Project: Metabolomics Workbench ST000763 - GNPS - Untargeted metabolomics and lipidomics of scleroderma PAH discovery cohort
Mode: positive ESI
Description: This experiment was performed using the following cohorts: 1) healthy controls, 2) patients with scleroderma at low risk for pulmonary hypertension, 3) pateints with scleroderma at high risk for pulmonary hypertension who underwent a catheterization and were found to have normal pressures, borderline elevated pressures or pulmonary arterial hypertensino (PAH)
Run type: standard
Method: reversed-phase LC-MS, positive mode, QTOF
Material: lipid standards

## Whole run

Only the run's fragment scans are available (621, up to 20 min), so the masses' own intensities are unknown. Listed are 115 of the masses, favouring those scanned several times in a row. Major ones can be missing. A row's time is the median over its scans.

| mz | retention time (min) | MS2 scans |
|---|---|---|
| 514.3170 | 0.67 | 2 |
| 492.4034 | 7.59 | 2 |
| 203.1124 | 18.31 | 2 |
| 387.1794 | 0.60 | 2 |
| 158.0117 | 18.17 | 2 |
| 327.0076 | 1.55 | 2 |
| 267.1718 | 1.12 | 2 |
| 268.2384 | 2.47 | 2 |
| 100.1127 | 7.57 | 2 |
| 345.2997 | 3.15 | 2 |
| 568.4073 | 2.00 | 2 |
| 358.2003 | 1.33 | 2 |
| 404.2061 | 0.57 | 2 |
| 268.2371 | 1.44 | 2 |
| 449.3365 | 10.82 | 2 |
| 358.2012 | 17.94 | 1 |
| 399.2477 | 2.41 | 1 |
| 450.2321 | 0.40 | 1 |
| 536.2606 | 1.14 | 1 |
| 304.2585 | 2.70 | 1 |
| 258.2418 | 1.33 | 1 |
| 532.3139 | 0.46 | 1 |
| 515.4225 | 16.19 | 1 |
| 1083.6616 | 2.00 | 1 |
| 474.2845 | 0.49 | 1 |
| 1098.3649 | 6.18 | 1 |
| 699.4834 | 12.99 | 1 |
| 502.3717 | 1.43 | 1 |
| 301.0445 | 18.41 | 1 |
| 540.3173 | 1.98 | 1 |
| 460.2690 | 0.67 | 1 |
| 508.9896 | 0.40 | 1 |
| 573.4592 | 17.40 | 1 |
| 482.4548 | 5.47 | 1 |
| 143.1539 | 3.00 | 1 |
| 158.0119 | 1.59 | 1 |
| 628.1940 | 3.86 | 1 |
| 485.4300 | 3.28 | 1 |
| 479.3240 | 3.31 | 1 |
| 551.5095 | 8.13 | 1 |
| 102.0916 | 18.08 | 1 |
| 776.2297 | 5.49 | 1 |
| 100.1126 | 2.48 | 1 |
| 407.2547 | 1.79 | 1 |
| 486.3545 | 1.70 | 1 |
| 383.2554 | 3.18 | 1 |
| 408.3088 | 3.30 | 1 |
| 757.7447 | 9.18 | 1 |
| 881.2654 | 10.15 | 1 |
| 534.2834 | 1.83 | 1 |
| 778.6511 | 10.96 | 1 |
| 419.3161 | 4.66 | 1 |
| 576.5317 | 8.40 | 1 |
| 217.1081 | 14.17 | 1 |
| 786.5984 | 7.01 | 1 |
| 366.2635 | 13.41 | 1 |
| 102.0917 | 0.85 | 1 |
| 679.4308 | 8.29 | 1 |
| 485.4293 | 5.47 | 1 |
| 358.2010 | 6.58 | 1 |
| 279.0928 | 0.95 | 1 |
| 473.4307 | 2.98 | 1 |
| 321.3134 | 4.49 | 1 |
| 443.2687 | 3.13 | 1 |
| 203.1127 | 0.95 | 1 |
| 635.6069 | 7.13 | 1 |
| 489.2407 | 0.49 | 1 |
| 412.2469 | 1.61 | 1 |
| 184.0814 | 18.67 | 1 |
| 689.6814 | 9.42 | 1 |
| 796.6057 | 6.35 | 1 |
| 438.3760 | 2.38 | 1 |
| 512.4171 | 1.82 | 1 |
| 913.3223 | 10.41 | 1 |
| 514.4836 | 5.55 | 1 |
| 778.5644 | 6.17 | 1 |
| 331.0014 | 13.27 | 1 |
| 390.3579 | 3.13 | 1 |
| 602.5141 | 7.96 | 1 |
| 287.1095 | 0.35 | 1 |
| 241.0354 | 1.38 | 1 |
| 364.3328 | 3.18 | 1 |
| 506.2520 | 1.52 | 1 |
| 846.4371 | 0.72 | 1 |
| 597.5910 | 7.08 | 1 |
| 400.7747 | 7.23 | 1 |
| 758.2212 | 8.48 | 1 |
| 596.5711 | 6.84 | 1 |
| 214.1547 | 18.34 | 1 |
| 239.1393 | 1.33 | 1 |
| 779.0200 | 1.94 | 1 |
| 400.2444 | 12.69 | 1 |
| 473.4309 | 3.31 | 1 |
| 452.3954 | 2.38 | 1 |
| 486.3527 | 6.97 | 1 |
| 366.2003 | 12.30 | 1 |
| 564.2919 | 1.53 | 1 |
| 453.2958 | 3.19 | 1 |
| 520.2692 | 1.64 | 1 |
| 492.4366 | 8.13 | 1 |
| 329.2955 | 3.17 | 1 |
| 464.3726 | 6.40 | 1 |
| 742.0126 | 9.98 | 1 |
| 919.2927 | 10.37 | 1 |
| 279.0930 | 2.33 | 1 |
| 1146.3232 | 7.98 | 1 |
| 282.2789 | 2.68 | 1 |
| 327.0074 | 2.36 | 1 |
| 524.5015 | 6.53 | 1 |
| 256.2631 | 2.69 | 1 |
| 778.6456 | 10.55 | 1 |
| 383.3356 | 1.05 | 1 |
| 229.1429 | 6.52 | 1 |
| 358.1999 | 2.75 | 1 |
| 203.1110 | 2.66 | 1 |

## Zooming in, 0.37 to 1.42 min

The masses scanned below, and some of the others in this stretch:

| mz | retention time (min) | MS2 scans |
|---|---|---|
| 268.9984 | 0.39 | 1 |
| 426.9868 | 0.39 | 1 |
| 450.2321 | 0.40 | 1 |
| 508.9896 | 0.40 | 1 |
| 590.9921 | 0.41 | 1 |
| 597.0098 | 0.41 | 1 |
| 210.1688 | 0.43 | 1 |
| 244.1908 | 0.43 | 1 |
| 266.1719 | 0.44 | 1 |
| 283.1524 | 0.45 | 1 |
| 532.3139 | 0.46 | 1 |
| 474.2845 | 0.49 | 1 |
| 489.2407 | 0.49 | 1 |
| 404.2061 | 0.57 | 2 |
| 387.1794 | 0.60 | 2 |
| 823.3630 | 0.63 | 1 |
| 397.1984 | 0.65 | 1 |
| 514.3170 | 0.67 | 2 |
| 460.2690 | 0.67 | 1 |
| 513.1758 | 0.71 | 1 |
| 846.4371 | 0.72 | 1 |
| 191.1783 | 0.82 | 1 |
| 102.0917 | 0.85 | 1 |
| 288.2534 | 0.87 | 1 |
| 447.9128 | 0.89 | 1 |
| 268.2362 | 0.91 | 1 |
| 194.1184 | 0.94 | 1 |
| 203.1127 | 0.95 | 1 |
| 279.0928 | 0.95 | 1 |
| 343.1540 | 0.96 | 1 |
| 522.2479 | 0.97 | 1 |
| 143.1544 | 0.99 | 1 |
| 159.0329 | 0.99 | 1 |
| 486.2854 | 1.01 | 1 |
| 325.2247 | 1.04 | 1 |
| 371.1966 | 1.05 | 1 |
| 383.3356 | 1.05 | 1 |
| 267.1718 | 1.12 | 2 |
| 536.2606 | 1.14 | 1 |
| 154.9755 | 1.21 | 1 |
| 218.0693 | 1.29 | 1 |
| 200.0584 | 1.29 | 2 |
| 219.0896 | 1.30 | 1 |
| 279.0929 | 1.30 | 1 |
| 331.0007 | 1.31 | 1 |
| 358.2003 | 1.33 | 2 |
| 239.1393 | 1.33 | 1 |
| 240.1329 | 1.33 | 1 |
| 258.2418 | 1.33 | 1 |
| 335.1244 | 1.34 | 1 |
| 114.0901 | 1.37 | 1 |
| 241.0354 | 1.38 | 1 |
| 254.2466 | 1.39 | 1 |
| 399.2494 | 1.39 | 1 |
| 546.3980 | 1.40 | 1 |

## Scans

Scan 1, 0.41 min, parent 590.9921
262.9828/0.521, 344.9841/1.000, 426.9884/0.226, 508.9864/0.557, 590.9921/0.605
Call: Likely inorganic or metal-containing ion.

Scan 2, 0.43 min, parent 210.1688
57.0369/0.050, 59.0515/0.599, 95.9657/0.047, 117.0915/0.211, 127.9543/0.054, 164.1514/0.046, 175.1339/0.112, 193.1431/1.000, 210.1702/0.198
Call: Best ion formula, uncertain: C9H24NO4+. This ion alone may not settle the call.
Fragment ions:
210.1702 = precursor
193.1431 = C9H21O4+ loss of NH3
175.1339 = C9H19O3+ loss of H2O + NH3
117.0915 = C6H13O2+

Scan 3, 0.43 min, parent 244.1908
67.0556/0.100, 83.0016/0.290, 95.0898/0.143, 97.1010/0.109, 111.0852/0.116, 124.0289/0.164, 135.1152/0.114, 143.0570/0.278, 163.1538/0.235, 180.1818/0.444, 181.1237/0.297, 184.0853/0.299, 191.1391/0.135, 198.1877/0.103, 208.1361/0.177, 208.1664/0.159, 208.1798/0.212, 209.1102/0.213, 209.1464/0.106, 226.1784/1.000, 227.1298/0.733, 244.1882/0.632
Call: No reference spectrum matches. No confident formula. Small ions: 97.1010 C7H13+.

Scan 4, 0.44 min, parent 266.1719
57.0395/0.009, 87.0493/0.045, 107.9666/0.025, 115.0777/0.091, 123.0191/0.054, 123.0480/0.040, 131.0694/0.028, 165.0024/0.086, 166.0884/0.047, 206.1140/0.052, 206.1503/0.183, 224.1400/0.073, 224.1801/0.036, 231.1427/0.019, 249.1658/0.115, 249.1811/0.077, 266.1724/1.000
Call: Ion formula C13H25NNaO3+; adduct and structure open. This ion alone may not settle the call.

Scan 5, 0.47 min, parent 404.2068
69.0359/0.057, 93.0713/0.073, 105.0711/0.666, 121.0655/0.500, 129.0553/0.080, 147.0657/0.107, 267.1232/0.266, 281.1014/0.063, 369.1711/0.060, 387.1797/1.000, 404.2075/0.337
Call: Likely formula C22H26O6 ([M+NH4]+, ion C22H30NO6+).
Structure candidates for C22H26O6 [M+NH4]+, most likely first:
Cc1ccc(C2OC3COC(c4ccc(C)cc4)OC3C(C(O)CO)O2)cc1 (0.47)
Cc1cccc(C2OC3COC(c4cccc(C)c4)OC3C(C(O)CO)O2)c1 (0.06)
Cc1ccccc1C1OC2COC(c3ccccc3C)OC2C(C(O)CO)O1 (0.05)
Cc1ccc(C2OCC(C3OC(c4ccc(C)cc4)OC3C(O)CO)O2)cc1 (0.04)
none of these (0.38)
Fragment ions:
404.2075 = precursor
387.1797 = C22H27O6+ loss of NH3
369.1711 = C22H25O5+ loss of H2O + NH3
281.1014 = C14H17O6+ loss of C8H13N
267.1232 = C14H19O5+ loss of C8H11NO
147.0657 = C6H11O4+
129.0553 = C6H9O3+
121.0655 = C8H9O+
105.0711 = C8H9+

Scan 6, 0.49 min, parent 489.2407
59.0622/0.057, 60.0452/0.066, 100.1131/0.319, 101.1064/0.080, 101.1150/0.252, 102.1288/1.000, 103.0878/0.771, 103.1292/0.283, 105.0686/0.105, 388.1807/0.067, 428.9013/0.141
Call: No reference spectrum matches. Tentative formulas, best first: C17H37N4O12+ 0.09. Small ions: 103.0878 C4H11N2O+, 102.1288 C6H16N+, 100.1131 C6H14N+, 60.0452 C2H6NO+.

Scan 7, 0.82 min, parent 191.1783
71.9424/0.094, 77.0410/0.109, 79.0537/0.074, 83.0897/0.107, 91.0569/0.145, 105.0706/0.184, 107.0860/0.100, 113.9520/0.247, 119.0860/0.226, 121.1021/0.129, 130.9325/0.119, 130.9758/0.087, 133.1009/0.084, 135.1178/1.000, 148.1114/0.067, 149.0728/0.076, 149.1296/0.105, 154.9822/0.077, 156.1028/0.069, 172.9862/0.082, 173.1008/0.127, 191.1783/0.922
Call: Ion formula C14H23+; adduct and structure open. A better scan would help confirm this.
Fragment ions:
191.1783 = precursor
135.1178 = C10H15+ loss of C4H8
133.1009 = C10H13+ loss of C4H10
121.1021 = C9H13+ loss of C5H10
119.0860 = C9H11+ loss of C5H12
107.0860 = C8H11+ loss of C6H12
105.0706 = C8H9+ loss of C6H14
79.0537 = C6H7+ loss of C8H16

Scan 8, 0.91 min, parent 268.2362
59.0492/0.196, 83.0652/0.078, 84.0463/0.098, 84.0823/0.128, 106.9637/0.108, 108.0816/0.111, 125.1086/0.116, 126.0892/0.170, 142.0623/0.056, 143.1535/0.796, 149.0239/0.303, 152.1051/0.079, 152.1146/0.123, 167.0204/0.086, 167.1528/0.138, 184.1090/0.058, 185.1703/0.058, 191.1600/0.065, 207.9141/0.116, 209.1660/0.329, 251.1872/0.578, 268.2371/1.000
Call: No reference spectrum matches. No confident formula. Small ions: 143.1535 C8H19N2+, 59.0492 C3H7O+.

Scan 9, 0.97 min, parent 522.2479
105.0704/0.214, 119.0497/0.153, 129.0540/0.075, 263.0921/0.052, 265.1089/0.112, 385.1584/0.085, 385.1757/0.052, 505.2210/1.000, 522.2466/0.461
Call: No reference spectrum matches. Tentative formulas, best first: C25H41NNaO7S+ 0.24. Precursor loses NH3 to 505.2210. Small ions: 105.0704 C8H9+.

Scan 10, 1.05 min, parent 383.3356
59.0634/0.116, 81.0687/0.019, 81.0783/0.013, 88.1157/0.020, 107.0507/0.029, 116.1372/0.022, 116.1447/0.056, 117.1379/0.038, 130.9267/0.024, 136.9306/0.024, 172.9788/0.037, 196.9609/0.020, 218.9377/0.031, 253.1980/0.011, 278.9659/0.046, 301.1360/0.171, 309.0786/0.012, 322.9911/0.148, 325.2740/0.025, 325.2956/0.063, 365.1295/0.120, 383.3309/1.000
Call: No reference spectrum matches. No confident formula. Small ions: 117.1379 C6H17N2+, 116.1447 C7H18N+.

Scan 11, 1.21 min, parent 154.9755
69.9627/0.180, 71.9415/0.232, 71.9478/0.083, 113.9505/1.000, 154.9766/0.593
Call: Likely inorganic or metal-containing ion.

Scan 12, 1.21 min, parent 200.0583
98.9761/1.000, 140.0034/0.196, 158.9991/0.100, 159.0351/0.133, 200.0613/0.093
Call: Probably not a sample metabolite as such: calcium adduct ion, CaC7H14NO3+.

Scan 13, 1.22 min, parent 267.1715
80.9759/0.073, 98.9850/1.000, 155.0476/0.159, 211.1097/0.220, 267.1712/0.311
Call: Best structure, with high confidence: Tributyl phosphate, CCCCOP(=O)(OCCCC)OCCCC (C12H27O4P, [M+H]+). Class: Organic phosphoric acids and derivatives.
Structure candidates for C12H27O4P [M+H]+, most likely first:
Tributyl phosphate, CCCCOP(=O)(OCCCC)OCCCC (0.92)
none of these (0.08)
Fragment ions:
267.1712 = precursor
211.1097 = C8H20O4P+ loss of C4H8
155.0476 = C4H12O4P+ loss of C8H16
98.9850 = H4O4P+ loss of C12H24

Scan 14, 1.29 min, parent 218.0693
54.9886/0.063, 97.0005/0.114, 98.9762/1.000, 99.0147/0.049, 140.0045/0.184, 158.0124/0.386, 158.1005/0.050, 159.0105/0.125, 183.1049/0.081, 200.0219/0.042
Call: Probably not a sample metabolite as such: calcium adduct ion, CaC7H16NO4+.

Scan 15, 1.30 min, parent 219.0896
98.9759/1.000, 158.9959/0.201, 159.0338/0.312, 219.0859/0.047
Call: Likely metal adduct ion.

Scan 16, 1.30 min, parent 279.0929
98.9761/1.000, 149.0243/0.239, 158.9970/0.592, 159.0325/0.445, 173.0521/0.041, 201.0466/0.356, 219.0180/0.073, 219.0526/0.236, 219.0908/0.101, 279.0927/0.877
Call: Ion formula C18H16OP+; adduct and structure open. Some main peaks are unassigned, so the spectrum may be mixed.

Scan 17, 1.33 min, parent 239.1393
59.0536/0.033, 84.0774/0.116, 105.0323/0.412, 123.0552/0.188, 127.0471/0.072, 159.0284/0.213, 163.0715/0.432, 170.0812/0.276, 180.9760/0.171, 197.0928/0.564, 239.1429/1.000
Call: Best ion formula, uncertain: C12H19N2O3+. A better scan would help confirm this.

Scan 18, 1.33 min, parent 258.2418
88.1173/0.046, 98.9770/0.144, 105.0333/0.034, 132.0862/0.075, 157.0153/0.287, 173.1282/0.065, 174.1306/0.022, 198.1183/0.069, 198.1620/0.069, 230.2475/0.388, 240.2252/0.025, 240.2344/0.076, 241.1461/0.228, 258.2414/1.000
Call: Best ion formula, uncertain: C15H32NO2+. A better scan would help confirm this.

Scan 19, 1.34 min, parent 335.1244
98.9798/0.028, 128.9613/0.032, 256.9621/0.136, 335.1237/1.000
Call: Ion formula C19H20NaO4+; adduct and structure open. This ion alone may not settle the call.

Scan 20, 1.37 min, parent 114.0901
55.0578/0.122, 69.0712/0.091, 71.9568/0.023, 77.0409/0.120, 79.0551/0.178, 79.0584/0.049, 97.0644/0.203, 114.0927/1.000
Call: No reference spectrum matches. No confident formula. Precursor loses NH3 to 97.0644.

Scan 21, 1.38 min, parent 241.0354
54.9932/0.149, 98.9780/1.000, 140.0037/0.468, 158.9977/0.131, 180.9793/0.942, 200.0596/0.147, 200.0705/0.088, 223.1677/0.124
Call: Likely metal adduct ion.

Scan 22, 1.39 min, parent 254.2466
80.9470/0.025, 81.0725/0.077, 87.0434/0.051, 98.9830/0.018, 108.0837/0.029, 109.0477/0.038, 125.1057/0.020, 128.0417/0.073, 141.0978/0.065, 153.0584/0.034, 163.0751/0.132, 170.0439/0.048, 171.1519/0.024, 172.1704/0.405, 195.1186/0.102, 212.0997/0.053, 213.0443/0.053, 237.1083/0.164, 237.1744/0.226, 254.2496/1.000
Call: Best ion formula, uncertain: C16H32NO+. A better scan would help confirm this.

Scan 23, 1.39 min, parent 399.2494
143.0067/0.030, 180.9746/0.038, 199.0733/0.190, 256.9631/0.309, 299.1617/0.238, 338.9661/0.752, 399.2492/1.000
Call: Best ion formula, uncertain: C18H40O7P+.

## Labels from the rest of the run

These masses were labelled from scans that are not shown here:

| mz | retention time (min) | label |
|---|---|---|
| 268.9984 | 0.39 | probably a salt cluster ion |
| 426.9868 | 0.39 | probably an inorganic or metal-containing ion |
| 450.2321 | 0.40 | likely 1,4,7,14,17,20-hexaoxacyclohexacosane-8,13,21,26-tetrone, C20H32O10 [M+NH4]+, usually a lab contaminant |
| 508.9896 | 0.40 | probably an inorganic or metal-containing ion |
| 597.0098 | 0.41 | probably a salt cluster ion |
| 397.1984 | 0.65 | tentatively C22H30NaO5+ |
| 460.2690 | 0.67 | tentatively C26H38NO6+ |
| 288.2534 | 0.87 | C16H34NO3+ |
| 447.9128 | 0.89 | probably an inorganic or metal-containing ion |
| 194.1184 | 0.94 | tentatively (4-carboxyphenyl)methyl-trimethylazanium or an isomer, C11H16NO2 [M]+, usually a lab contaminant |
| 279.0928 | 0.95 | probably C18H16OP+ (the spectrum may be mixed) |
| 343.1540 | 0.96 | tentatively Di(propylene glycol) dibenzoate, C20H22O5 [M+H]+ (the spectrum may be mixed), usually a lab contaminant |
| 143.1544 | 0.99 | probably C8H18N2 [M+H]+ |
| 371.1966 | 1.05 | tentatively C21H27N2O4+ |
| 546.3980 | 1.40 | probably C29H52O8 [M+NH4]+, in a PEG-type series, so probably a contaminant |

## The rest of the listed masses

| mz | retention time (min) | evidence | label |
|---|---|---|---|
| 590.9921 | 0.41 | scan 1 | probably an inorganic or metal-containing ion |
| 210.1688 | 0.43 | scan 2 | tentatively C9H24NO4+ |
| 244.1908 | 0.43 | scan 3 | unknown |
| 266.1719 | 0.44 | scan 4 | probably C13H25NNaO3+ |
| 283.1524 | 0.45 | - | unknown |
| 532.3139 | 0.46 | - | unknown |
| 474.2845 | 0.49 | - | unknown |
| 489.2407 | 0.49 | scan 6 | unknown |
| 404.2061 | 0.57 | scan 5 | probably C22H26O6 [M+NH4]+ |
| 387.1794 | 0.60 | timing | probably [M+H]+ of the molecule that gives 404.2061 (C22H26O6) |
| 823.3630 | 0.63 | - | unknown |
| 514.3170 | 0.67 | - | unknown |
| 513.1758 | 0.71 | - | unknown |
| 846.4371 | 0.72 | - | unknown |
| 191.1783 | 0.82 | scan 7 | probably C14H23+ |
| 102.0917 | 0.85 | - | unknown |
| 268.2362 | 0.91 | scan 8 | unknown |
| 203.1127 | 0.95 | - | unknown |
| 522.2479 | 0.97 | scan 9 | unknown |
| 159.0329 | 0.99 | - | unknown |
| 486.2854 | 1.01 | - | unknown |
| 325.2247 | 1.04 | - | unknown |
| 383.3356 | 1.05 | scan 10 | unknown |
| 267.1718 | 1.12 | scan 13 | Tributyl phosphate, C12H27O4P [M+H]+, usually a lab contaminant |
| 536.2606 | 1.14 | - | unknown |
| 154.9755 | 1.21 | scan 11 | probably an inorganic or metal-containing ion |
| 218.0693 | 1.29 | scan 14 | probably a calcium adduct ion |
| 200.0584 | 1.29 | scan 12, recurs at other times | probably a calcium adduct ion (perhaps background, or a peak's tail) |
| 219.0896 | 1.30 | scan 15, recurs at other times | probably a metal adduct ion (perhaps background, or a peak's tail) |
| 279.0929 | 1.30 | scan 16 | probably C18H16OP+ (the spectrum may be mixed) |
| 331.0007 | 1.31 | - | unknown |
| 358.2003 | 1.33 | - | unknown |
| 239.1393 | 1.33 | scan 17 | tentatively C12H19N2O3+ |
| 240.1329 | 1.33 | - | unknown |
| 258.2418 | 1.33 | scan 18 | tentatively C15H32NO2+ |
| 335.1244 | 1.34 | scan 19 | probably C19H20NaO4+ |
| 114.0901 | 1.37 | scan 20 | unknown |
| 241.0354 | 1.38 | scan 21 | probably a metal adduct ion |
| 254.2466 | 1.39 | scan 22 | tentatively C16H32NO+ |
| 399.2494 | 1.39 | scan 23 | tentatively C18H40O7P+ |

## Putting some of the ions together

- At 0.57 min, 2 masses probably come from one molecule, C22H26O6: 404.2061 [M+NH4]+ and 387.1794 [M+H]+.